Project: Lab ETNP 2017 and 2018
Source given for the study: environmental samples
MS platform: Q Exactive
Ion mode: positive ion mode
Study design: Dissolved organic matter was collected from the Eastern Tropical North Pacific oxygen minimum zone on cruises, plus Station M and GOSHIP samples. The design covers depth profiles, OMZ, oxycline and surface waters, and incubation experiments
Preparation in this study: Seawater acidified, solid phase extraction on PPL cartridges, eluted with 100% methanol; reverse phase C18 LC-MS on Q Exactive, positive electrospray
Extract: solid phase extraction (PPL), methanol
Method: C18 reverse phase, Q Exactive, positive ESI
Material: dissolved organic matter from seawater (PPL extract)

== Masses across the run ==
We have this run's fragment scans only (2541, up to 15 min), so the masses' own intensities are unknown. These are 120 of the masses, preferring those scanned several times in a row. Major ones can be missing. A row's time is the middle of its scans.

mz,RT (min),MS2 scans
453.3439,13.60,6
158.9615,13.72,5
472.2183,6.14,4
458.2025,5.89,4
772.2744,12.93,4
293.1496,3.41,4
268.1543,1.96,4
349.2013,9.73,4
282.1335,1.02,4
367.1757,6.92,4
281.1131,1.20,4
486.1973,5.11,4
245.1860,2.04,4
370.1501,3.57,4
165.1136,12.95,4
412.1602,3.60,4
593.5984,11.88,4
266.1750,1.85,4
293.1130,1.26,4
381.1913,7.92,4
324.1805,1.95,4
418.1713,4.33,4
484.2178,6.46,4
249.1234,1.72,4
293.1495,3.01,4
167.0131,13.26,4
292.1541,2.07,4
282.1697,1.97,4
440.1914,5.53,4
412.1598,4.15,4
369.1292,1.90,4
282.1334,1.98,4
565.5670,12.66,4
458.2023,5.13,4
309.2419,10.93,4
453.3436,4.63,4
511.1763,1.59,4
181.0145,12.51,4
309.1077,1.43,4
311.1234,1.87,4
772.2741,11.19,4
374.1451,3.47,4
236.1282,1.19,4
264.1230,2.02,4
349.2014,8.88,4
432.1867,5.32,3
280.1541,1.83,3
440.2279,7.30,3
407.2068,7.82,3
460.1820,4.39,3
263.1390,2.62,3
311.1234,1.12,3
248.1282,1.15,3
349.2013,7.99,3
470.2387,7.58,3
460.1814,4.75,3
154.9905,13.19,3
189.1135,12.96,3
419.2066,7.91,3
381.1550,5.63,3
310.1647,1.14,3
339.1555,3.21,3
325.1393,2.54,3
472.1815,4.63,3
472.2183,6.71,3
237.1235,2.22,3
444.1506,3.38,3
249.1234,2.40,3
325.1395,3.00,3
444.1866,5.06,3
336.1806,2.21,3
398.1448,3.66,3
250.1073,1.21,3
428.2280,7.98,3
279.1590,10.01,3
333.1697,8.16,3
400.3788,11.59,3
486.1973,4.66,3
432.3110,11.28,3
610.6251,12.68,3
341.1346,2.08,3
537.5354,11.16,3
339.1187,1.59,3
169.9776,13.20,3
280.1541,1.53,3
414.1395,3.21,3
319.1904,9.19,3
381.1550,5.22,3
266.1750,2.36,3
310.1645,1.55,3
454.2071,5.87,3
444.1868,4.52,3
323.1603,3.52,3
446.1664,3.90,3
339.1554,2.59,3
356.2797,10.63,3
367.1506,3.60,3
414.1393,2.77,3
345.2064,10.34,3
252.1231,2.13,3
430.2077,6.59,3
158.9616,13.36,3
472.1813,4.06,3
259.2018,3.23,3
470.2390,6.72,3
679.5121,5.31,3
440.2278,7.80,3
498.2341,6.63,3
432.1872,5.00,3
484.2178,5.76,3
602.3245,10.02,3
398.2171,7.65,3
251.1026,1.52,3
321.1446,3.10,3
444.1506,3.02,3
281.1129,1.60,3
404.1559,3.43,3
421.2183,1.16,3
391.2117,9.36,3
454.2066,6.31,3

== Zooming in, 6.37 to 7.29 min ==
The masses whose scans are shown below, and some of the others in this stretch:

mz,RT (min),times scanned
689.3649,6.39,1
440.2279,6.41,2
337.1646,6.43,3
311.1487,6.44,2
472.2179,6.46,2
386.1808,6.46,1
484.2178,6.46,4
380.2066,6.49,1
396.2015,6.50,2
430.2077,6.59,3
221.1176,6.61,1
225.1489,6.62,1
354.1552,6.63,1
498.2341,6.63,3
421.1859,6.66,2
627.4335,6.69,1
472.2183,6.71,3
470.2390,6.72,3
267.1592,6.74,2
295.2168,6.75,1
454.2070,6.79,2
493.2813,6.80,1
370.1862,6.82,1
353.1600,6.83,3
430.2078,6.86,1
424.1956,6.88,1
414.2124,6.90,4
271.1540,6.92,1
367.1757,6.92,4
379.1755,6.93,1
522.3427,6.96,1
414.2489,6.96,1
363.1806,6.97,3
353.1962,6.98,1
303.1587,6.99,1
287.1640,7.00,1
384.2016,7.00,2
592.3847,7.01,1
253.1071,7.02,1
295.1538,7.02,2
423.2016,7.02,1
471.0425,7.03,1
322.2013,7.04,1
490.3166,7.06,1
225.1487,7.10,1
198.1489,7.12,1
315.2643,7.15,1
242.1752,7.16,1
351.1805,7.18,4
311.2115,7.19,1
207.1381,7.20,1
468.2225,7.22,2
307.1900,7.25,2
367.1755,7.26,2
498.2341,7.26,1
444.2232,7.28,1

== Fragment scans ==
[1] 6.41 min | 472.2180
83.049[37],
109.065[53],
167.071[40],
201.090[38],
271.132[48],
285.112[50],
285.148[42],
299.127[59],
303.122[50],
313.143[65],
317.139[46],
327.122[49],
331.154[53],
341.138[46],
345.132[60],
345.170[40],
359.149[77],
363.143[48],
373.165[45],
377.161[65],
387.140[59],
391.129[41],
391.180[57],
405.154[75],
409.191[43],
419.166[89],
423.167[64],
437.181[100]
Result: C22H34NO10+; most likely C22H30O10 as [M+NH4]+. No structure assigned. Estimated probability 0.91.
Peak assignments: 437.181 C22H29O9+ loss of H2O + NH3; 405.154 C21H25O8+; 373.165 C21H25O6+; 363.143 C19H23O7+; 359.149 C20H23O6+; 345.170 C20H25O5+; 345.132 C19H21O6+; 341.138 C20H21O5+; 331.154 C19H23O5+; 327.122 C19H19O5+; 313.143 C19H21O4+; 201.090 C13H13O2+; 167.071 C9H11O3+; 109.065 C7H9O+; 83.049 C5H7O+

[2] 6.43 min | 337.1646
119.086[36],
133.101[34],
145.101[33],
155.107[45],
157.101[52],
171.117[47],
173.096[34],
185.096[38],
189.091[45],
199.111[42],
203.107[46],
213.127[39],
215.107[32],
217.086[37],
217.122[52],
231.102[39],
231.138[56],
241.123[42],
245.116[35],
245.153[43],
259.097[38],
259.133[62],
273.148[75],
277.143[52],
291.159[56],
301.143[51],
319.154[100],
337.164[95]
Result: Composition C18H25O6+; not identified further. Estimated probability 1.00.
Peak assignments: 337.164 C18H25O6+ (precursor); 319.154 C18H23O5+ loss of H2O; 301.143 C18H21O4+ loss of 2 H2O; 291.159 C17H23O4+ loss of CH2O2; 277.143 C16H21O4+ loss of C2H4O2; 273.148 C17H21O3+ loss of CH2O2 + H2O; 259.133 C16H19O3+ loss of C2H6O3; 259.097 C15H15O4+; 245.153 C16H21O2+ loss of C2H4O4; 245.116 C15H17O3+ loss of C3H8O3; 241.123 C16H17O2+; 231.138 C15H19O2+; 231.102 C14H15O3+; 217.122 C14H17O2+; 217.086 C13H13O3+; 215.107 C14H15O2+; 213.127 C15H17O+; 203.107 C13H15O2+; 199.111 C14H15O+; 189.091 C12H13O2+; 185.096 C13H13O+; 173.096 C12H13O+; 171.117 C13H15+; 157.101 C12H13+; 155.107 C9H15O2+; 145.101 C11H13+; 133.101 C10H13+; 119.086 C9H11+

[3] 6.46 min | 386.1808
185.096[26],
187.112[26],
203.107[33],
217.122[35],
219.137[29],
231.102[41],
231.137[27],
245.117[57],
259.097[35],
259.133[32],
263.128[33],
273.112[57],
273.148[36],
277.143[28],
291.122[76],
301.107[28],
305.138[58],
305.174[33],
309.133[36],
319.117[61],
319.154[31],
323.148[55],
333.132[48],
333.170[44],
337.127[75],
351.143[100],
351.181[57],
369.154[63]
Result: C18H28NO8+; most likely C18H24O8 as [M+NH4]+. No structure assigned. Estimated probability 0.99.
Peak assignments: 369.154 C18H25O8+ loss of NH3; 351.143 C18H23O7+ loss of H2O + NH3; 337.127 C17H21O7+; 333.132 C18H21O6+ loss of 2 H2O + NH3; 323.148 C17H23O6+ loss of CH5NO2; 319.117 C17H19O6+; 309.133 C16H21O6+ loss of C2H7NO2; 305.138 C17H21O5+; 301.107 C17H17O5+; 291.122 C16H19O5+; 277.143 C16H21O4+; 273.148 C17H21O3+; 273.112 C16H17O4+; 263.128 C15H19O4+; 259.133 C16H19O3+; 259.097 C15H15O4+; 245.117 C15H17O3+; 231.137 C15H19O2+; 219.137 C14H19O2+; 217.122 C14H17O2+; 203.107 C13H15O2+; 187.112 C13H15O+; 185.096 C13H13O+

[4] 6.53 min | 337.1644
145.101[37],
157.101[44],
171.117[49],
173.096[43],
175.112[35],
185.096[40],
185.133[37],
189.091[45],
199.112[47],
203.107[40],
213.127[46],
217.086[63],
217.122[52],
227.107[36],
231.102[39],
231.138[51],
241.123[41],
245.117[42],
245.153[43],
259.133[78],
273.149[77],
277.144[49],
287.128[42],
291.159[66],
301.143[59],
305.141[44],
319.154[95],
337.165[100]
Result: Composition C18H25O6+; not identified further. Estimated probability 1.00.
Peak assignments: 337.165 C18H25O6+ (precursor); 319.154 C18H23O5+ loss of H2O; 301.143 C18H21O4+ loss of 2 H2O; 291.159 C17H23O4+ loss of CH2O2; 287.128 C17H19O4+; 277.144 C16H21O4+ loss of C2H4O2; 273.149 C17H21O3+ loss of CH2O2 + H2O; 259.133 C16H19O3+ loss of C2H6O3; 245.153 C16H21O2+ loss of C2H4O4; 245.117 C15H17O3+ loss of C3H8O3; 241.123 C16H17O2+; 231.138 C15H19O2+; 231.102 C14H15O3+; 227.107 C15H15O2+; 217.122 C14H17O2+; 217.086 C13H13O3+; 213.127 C15H17O+; 203.107 C13H15O2+; 199.112 C14H15O+; 189.091 C12H13O2+; 185.133 C14H17+; 185.096 C13H13O+; 175.112 C12H15O+; 173.096 C12H13O+; 171.117 C13H15+; 157.101 C12H13+; 145.101 C11H13+

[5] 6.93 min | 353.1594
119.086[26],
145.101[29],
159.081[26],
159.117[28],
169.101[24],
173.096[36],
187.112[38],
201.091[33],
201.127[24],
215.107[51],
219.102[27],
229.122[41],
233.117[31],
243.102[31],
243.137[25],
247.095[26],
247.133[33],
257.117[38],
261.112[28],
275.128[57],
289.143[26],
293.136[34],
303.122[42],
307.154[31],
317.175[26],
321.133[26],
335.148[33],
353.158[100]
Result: C18H25O7+; most likely C18H24O7 as [M+H]+. No structure assigned. Estimated probability 0.93.
Peak assignments: 353.158 C18H25O7+ (precursor); 335.148 C18H23O6+ loss of H2O; 321.133 C17H21O6+ loss of CH4O; 307.154 C17H23O5+ loss of CH2O2; 303.122 C17H19O5+; 289.143 C17H21O4+ loss of CH2O2 + H2O; 275.128 C16H19O4+ loss of C2H6O3; 261.112 C15H17O4+ loss of C3H8O3; 257.117 C16H17O3+; 247.133 C15H19O3+; 243.102 C15H15O3+; 233.117 C14H17O3+; 229.122 C15H17O2+; 219.102 C13H15O3+; 215.107 C14H15O2+; 201.127 C14H17O+; 201.091 C13H13O2+; 187.112 C13H15O+; 173.096 C12H13O+; 169.101 C13H13+; 159.117 C12H15+; 159.081 C11H11O+; 145.101 C11H13+; 119.086 C9H11+

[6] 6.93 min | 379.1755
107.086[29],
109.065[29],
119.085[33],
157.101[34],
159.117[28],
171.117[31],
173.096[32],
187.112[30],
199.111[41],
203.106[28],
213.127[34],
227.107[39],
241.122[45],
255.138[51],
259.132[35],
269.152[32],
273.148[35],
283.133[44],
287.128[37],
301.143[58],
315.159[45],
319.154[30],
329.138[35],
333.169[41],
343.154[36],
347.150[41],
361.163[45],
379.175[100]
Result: C20H27O7+; most likely C20H26O7 as [M+H]+. No structure assigned. Estimated probability 0.91.
Peak assignments: 379.175 C20H27O7+ (precursor); 347.150 C19H23O6+ loss of CH4O; 343.154 C20H23O5+ loss of 2 H2O; 333.169 C19H25O5+ loss of CH2O2; 329.138 C19H21O5+; 319.154 C18H23O5+ loss of C2H4O2; 315.159 C19H23O4+ loss of CH2O2 + H2O; 301.143 C18H21O4+ loss of C2H6O3; 287.128 C17H19O4+ loss of C3H8O3; 283.133 C18H19O3+; 273.148 C17H21O3+; 259.132 C16H19O3+; 255.138 C17H19O2+; 241.122 C16H17O2+; 227.107 C15H15O2+; 213.127 C15H17O+; 203.106 C13H15O2+; 199.111 C14H15O+; 187.112 C13H15O+; 173.096 C12H13O+; 171.117 C13H15+; 159.117 C12H15+; 157.101 C12H13+; 119.085 C9H11+; 109.065 C7H9O+; 107.086 C8H11+

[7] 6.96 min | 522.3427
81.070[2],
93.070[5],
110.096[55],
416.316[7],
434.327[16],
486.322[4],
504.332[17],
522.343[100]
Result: Composition C29H48NO7+; not identified further. Estimated probability 0.99.
Peak assignments: 522.343 C29H48NO7+ (precursor); 504.332 C29H46NO6+ loss of H2O; 486.322 C29H44NO5+ loss of 2 H2O; 434.327 C26H44NO4+ loss of C3H4O3; 416.316 C26H42NO3+; 110.096 C7H12N+; 93.070 C7H9+; 81.070 C6H9+

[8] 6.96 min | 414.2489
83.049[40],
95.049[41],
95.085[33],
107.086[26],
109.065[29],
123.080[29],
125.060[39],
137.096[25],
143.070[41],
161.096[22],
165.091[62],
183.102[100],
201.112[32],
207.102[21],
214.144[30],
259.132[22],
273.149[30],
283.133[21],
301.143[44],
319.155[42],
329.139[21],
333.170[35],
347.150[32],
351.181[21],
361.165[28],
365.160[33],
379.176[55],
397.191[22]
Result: Composition C21H36NO7+; not identified further. Estimated probability 0.95.
Peak assignments: 351.181 C19H27O6+; 333.170 C19H25O5+; 319.155 C18H23O5+; 301.143 C18H21O4+; 283.133 C18H19O3+; 214.144 C11H20NO3+; 207.102 C12H15O3+; 201.112 C10H17O4+; 183.102 C10H15O3+; 165.091 C10H13O2+; 161.096 C11H13O+; 143.070 C7H11O3+; 137.096 C9H13O+; 125.060 C7H9O2+; 123.080 C8H11O+; 109.065 C7H9O+; 107.086 C8H11+; 95.085 C7H11+; 95.049 C6H7O+; 83.049 C5H7O+

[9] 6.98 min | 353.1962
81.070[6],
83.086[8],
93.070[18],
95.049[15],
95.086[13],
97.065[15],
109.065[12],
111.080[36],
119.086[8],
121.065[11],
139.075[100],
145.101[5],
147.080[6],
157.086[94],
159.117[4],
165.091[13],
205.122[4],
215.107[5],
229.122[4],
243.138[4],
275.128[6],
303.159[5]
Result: Composition C19H29O6+; not identified further. Estimated probability 1.00.
Peak assignments: 303.159 C18H23O4+; 275.128 C16H19O4+; 243.138 C16H19O2+; 205.122 C13H17O2+; 165.091 C10H13O2+; 159.117 C12H15+; 157.086 C8H13O3+; 147.080 C10H11O+; 145.101 C11H13+; 139.075 C8H11O2+; 121.065 C8H9O+; 119.086 C9H11+; 111.080 C7H11O+; 109.065 C7H9O+; 97.065 C6H9O+; 95.086 C7H11+; 95.049 C6H7O+; 93.070 C7H9+; 83.086 C6H11+; 81.070 C6H9+

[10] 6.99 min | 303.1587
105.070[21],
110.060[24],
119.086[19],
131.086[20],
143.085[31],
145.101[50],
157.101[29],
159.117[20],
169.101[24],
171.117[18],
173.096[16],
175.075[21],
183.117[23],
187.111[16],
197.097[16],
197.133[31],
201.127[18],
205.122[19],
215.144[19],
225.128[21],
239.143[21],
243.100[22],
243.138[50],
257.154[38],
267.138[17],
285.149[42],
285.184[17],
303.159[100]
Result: Composition C18H23O4+; not identified further. Estimated probability 1.00.
Peak assignments: 303.159 C18H23O4+ (precursor); 285.149 C18H21O3+ loss of H2O; 267.138 C18H19O2+ loss of 2 H2O; 257.154 C17H21O2+ loss of CH2O2; 243.138 C16H19O2+ loss of C2H4O2; 239.143 C17H19O+ loss of CH2O2 + H2O; 225.128 C16H17O+ loss of C2H6O3; 215.144 C15H19O+ loss of C3H4O3; 205.122 C13H17O2+ loss of C5H6O2; 201.127 C14H17O+; 197.133 C15H17+; 197.097 C14H13O+; 187.111 C13H15O+; 183.117 C14H15+; 175.075 C11H11O2+; 173.096 C12H13O+; 171.117 C13H15+; 169.101 C13H13+; 159.117 C12H15+; 157.101 C12H13+; 145.101 C11H13+; 143.085 C11H11+; 131.086 C10H11+; 119.086 C9H11+; 105.070 C8H9+

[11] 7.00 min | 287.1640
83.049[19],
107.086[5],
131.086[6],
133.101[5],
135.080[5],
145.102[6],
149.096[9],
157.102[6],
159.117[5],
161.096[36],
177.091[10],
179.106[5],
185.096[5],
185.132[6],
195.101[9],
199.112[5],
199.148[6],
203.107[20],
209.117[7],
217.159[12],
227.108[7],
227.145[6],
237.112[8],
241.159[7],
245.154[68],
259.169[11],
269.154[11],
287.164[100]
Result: Composition C18H23O3+; not identified further. Estimated probability 0.99.
Peak assignments: 287.164 C18H23O3+ (precursor); 269.154 C18H21O2+ loss of H2O; 259.169 C17H23O2+ loss of CO; 245.154 C16H21O2+ loss of C2H2O; 241.159 C17H21O+ loss of CH2O2; 217.159 C15H21O+ loss of C3H2O2; 209.117 C12H17O3+ loss of C6H6; 203.107 C13H15O2+ loss of C5H8O; 199.148 C15H19+ loss of C3H4O3; 199.112 C14H15O+ loss of C4H8O2; 195.101 C11H15O3+ loss of C7H8; 185.132 C14H17+; 185.096 C13H13O+; 179.106 C11H15O2+; 177.091 C11H13O2+; 161.096 C11H13O+; 159.117 C12H15+; 157.102 C12H13+; 149.096 C10H13O+; 145.102 C11H13+; 135.080 C9H11O+; 133.101 C10H13+; 131.086 C10H11+; 107.086 C8H11+; 83.049 C5H7O+

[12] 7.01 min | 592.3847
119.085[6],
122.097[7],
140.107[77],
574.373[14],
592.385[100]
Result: Composition C33H54NO8+; not identified further. Estimated probability 0.91.
Peak assignments: 592.385 C33H54NO8+ (precursor); 574.373 C33H52NO7+ loss of H2O; 140.107 C8H14NO+; 122.097 C8H12N+; 119.085 C9H11+

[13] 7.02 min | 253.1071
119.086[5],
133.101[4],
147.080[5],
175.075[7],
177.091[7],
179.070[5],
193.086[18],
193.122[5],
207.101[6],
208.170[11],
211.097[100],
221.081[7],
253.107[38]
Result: Composition C13H17O5+; not identified further. Estimated probability 1.00.
Peak assignments: 253.107 C13H17O5+ (precursor); 221.081 C12H13O4+ loss of CH4O; 211.097 C11H15O4+ loss of C2H2O; 207.101 C12H15O3+ loss of CH2O2; 193.086 C11H13O3+ loss of C2H4O2; 179.070 C10H11O3+ loss of C3H6O2; 177.091 C11H13O2+ loss of C2H4O3; 175.075 C11H11O2+ loss of C2H6O3; 147.080 C10H11O+; 133.101 C10H13+; 119.086 C9H11+

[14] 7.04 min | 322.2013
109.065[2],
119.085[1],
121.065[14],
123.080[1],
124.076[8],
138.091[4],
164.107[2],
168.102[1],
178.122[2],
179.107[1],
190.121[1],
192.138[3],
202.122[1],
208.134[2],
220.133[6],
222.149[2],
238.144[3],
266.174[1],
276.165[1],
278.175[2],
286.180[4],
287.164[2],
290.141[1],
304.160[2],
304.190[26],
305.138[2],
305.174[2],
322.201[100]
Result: Composition C18H28NO4+; not identified further. Estimated probability 1.00.
Peak assignments: 322.201 C18H28NO4+ (precursor); 305.174 C18H25O4+ loss of NH3; 304.190 C18H26NO3+ loss of H2O; 287.164 C18H23O3+ loss of H2O + NH3; 286.180 C18H24NO2+ loss of 2 H2O; 278.175 C16H24NO3+ loss of C2H4O; 266.174 C15H24NO3+ loss of C3H4O; 238.144 C13H20NO3+ loss of C5H8O; 222.149 C13H20NO2+; 220.133 C13H18NO2+; 208.134 C12H18NO2+; 202.122 C13H16NO+; 192.138 C12H18NO+; 179.107 C11H15O2+; 178.122 C11H16NO+; 168.102 C9H14NO2+; 164.107 C10H14NO+; 138.091 C8H12NO+; 124.076 C7H10NO+; 123.080 C8H11O+; 121.065 C8H9O+; 119.085 C9H11+; 109.065 C7H9O+

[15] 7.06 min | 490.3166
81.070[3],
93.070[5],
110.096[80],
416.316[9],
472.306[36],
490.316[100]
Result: Composition C28H44NO6+; not identified further. Estimated probability 1.00.
Peak assignments: 490.316 C28H44NO6+ (precursor); 472.306 C28H42NO5+ loss of H2O; 416.316 C26H42NO3+ loss of C2H2O3; 110.096 C7H12N+; 93.070 C7H9+; 81.070 C6H9+

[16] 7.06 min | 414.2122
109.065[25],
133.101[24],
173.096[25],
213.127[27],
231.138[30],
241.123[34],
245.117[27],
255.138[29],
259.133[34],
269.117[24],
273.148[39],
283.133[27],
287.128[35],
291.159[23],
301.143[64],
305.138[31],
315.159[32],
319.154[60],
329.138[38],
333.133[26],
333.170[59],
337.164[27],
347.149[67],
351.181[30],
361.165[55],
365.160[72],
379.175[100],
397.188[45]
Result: C20H32NO8+; most likely C20H28O8 as [M+NH4]+. No structure assigned. Estimated probability 0.97.
Peak assignments: 379.175 C20H27O7+ loss of H2O + NH3; 365.160 C19H25O7+; 361.165 C20H25O6+ loss of 2 H2O + NH3; 351.181 C19H27O6+ loss of CH5NO2; 347.149 C19H23O6+; 337.164 C18H25O6+ loss of C2H7NO2; 333.170 C19H25O5+; 333.133 C18H21O6+; 329.138 C19H21O5+; 319.154 C18H23O5+; 315.159 C19H23O4+; 305.138 C17H21O5+; 301.143 C18H21O4+; 291.159 C17H23O4+; 287.128 C17H19O4+; 283.133 C18H19O3+; 273.148 C17H21O3+; 269.117 C17H17O3+; 255.138 C17H19O2+; 231.138 C15H19O2+; 213.127 C15H17O+; 173.096 C12H13O+; 133.101 C10H13+; 109.065 C7H9O+

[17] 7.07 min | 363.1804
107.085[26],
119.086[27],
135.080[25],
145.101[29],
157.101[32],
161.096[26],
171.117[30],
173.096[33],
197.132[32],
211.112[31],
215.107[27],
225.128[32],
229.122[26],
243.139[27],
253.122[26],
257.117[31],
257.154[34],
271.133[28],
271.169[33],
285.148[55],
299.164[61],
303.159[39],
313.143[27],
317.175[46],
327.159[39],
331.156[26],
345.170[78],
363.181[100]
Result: Composition C20H27O6+; not identified further. Estimated probability 1.00.
Peak assignments: 363.181 C20H27O6+ (precursor); 345.170 C20H25O5+ loss of H2O; 327.159 C20H23O4+ loss of 2 H2O; 317.175 C19H25O4+ loss of CH2O2; 313.143 C19H21O4+; 303.159 C18H23O4+ loss of C2H4O2; 299.164 C19H23O3+ loss of CH2O2 + H2O; 285.148 C18H21O3+ loss of C2H6O3; 271.169 C18H23O2+ loss of C2H4O4; 271.133 C17H19O3+ loss of C3H8O3; 257.154 C17H21O2+; 257.117 C16H17O3+; 253.122 C17H17O2+; 243.139 C16H19O2+; 229.122 C15H17O2+; 225.128 C16H17O+; 215.107 C14H15O2+; 211.112 C15H15O+; 197.132 C15H17+; 173.096 C12H13O+; 171.117 C13H15+; 161.096 C11H13O+; 157.101 C12H13+; 145.101 C11H13+; 135.080 C9H11O+; 119.086 C9H11+; 107.085 C8H11+

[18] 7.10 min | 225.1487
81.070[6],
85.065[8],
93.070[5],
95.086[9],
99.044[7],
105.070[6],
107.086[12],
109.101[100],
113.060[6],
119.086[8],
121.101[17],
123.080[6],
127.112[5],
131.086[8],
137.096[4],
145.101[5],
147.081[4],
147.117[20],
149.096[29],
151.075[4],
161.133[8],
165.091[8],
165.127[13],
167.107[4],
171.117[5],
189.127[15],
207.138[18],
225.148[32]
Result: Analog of 7-methylidene-10-oxo-4-propan-2-ylundec-5-enoic acid (C=C(C=CC(CCC(=O)O)C(C)C)CCC(C)=O); mass difference -28.0313, -C2H4. 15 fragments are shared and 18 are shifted. So [M+H]+ of C13H20O3. Treat the relationship as a lead only.
Peak assignments: 225.148 C13H21O3+ (precursor); 207.138 C13H19O2+ loss of H2O; 189.127 C13H17O+ loss of 2 H2O; 171.117 C13H15+ loss of 3 H2O; 167.107 C10H15O2+ loss of C3H6O; 165.127 C11H17O+ loss of C2H4O2; 165.091 C10H13O2+ loss of C3H8O; 161.133 C12H17+ loss of CH2O2 + H2O; 151.075 C9H11O2+ loss of C4H10O; 149.096 C10H13O+ loss of C3H8O2; 147.117 C11H15+ loss of C2H6O3; 147.081 C10H11O+; 145.101 C11H13+; 137.096 C9H13O+ loss of C4H8O2; 131.086 C10H11+; 127.112 C8H15O+ loss of C5H6O2; 123.080 C8H11O+; 121.101 C9H13+; 119.086 C9H11+; 113.060 C6H9O2+; 109.101 C8H13+; 107.086 C8H11+; 105.070 C8H9+; 99.044 C5H7O2+; 95.086 C7H11+; 93.070 C7H9+; 85.065 C5H9O+; 81.070 C6H9+

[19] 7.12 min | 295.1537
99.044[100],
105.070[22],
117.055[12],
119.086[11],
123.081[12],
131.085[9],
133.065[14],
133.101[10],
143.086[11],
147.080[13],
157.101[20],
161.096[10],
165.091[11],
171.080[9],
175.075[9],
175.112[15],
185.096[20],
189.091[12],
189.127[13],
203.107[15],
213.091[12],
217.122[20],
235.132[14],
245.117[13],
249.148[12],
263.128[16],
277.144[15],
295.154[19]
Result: C16H23O5+; most likely C16H22O5 as [M+H]+. No structure assigned. Estimated probability 0.86.
Peak assignments: 295.154 C16H23O5+ (precursor); 277.144 C16H21O4+ loss of H2O; 263.128 C15H19O4+ loss of CH4O; 249.148 C15H21O3+ loss of CH2O2; 245.117 C15H17O3+; 235.132 C14H19O3+ loss of C2H4O2; 217.122 C14H17O2+ loss of C2H6O3; 213.091 C14H13O2+; 203.107 C13H15O2+ loss of C3H8O3; 189.127 C13H17O+; 189.091 C12H13O2+; 185.096 C13H13O+; 175.112 C12H15O+; 175.075 C11H11O2+; 165.091 C10H13O2+; 161.096 C11H13O+; 157.101 C12H13+; 147.080 C10H11O+; 143.086 C11H11+; 133.101 C10H13+; 133.065 C9H9O+; 131.085 C10H11+; 123.081 C8H11O+; 119.086 C9H11+; 117.055 C5H9O3+; 105.070 C8H9+; 99.044 C5H7O2+

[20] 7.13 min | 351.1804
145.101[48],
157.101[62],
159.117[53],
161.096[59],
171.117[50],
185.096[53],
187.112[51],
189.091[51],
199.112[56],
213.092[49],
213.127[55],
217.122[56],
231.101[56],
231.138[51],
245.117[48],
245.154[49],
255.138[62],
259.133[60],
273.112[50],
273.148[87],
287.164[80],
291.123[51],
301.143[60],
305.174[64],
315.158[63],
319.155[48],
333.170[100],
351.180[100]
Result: Composition C19H27O6+; not identified further. Estimated probability 1.00.
Peak assignments: 351.180 C19H27O6+ (precursor); 333.170 C19H25O5+ loss of H2O; 319.155 C18H23O5+ loss of CH4O; 315.158 C19H23O4+ loss of 2 H2O; 305.174 C18H25O4+ loss of CH2O2; 301.143 C18H21O4+; 291.123 C16H19O5+ loss of C3H8O; 287.164 C18H23O3+ loss of CH2O2 + H2O; 273.148 C17H21O3+ loss of C2H6O3; 273.112 C16H17O4+; 259.133 C16H19O3+ loss of C3H8O3; 255.138 C17H19O2+; 245.154 C16H21O2+; 245.117 C15H17O3+; 231.138 C15H19O2+; 231.101 C14H15O3+; 217.122 C14H17O2+; 213.127 C15H17O+; 199.112 C14H15O+; 189.091 C12H13O2+; 187.112 C13H15O+; 185.096 C13H13O+; 171.117 C13H15+; 161.096 C11H13O+; 159.117 C12H15+; 157.101 C12H13+; 145.101 C11H13+

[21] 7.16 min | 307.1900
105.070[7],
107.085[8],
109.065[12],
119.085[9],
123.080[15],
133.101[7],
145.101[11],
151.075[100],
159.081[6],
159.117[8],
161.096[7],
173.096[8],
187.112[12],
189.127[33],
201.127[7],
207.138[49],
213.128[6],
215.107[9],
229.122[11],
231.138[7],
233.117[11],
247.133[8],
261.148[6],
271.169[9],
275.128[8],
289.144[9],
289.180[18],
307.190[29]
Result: Composition C18H27O4+; not identified further. Estimated probability 1.00.
Peak assignments: 307.190 C18H27O4+ (precursor); 289.180 C18H25O3+ loss of H2O; 271.169 C18H23O2+ loss of 2 H2O; 261.148 C16H21O3+ loss of C2H6O; 247.133 C15H19O3+ loss of C3H8O; 233.117 C14H17O3+ loss of C4H10O; 231.138 C15H19O2+ loss of C3H8O2; 229.122 C15H17O2+; 213.128 C15H17O+; 207.138 C13H19O2+; 201.127 C14H17O+; 189.127 C13H17O+; 187.112 C13H15O+; 173.096 C12H13O+; 161.096 C11H13O+; 159.117 C12H15+; 159.081 C11H11O+; 151.075 C9H11O2+; 145.101 C11H13+; 133.101 C10H13+; 123.080 C8H11O+; 119.085 C9H11+; 109.065 C7H9O+; 107.085 C8H11+; 105.070 C8H9+

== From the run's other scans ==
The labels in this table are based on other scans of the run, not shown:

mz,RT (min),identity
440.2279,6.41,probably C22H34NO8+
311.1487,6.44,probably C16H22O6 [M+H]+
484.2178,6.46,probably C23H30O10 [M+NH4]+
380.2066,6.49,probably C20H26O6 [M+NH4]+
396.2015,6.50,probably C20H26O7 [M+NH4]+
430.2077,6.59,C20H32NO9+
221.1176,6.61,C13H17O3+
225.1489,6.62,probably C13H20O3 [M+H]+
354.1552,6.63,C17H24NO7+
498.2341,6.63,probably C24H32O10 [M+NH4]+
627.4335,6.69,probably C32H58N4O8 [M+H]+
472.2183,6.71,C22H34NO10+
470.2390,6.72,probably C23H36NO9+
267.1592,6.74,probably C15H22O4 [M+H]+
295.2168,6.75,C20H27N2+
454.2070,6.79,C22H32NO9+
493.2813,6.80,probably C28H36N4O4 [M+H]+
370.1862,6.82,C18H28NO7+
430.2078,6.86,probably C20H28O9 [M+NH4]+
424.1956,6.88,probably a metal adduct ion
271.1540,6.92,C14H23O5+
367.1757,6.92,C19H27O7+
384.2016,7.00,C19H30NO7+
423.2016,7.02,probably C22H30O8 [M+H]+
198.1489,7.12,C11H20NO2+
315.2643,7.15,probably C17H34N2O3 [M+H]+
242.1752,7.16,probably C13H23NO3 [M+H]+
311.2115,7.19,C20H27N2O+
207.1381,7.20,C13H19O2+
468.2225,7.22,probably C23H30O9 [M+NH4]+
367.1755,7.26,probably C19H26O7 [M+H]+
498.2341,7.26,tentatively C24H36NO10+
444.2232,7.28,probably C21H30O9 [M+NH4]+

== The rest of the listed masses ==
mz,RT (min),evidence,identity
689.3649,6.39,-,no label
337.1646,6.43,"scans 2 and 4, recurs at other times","C18H25O6+ (perhaps background, or a peak's tail)"
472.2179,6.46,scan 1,probably C22H30O10 [M+NH4]+
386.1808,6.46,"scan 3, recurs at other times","probably C18H24O8 [M+NH4]+ (perhaps background, or a peak's tail)"
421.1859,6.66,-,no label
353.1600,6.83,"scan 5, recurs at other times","probably C18H24O7 [M+H]+ (perhaps background, or a peak's tail)"
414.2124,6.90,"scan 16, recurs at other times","probably C20H28O8 [M+NH4]+ (perhaps background, or a peak's tail)"
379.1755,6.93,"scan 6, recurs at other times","probably C20H26O7 [M+H]+ (perhaps background, or a peak's tail)"
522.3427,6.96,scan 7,C29H48NO7+
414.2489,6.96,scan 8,C21H36NO7+
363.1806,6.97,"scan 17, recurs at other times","C20H27O6+ (perhaps background, or a peak's tail)"
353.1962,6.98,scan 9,C19H29O6+
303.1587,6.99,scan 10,C18H23O4+
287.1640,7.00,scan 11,C18H23O3+
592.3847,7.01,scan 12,C33H54NO8+
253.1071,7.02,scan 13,C13H17O5+
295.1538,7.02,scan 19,probably C16H22O5 [M+H]+
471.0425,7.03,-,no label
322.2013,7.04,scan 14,C18H28NO4+
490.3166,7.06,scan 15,C28H44NO6+
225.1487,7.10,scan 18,probably C13H20O3 [M+H]+
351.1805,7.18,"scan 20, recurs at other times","C19H27O6+ (perhaps background, or a peak's tail)"
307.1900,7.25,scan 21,C18H27O4+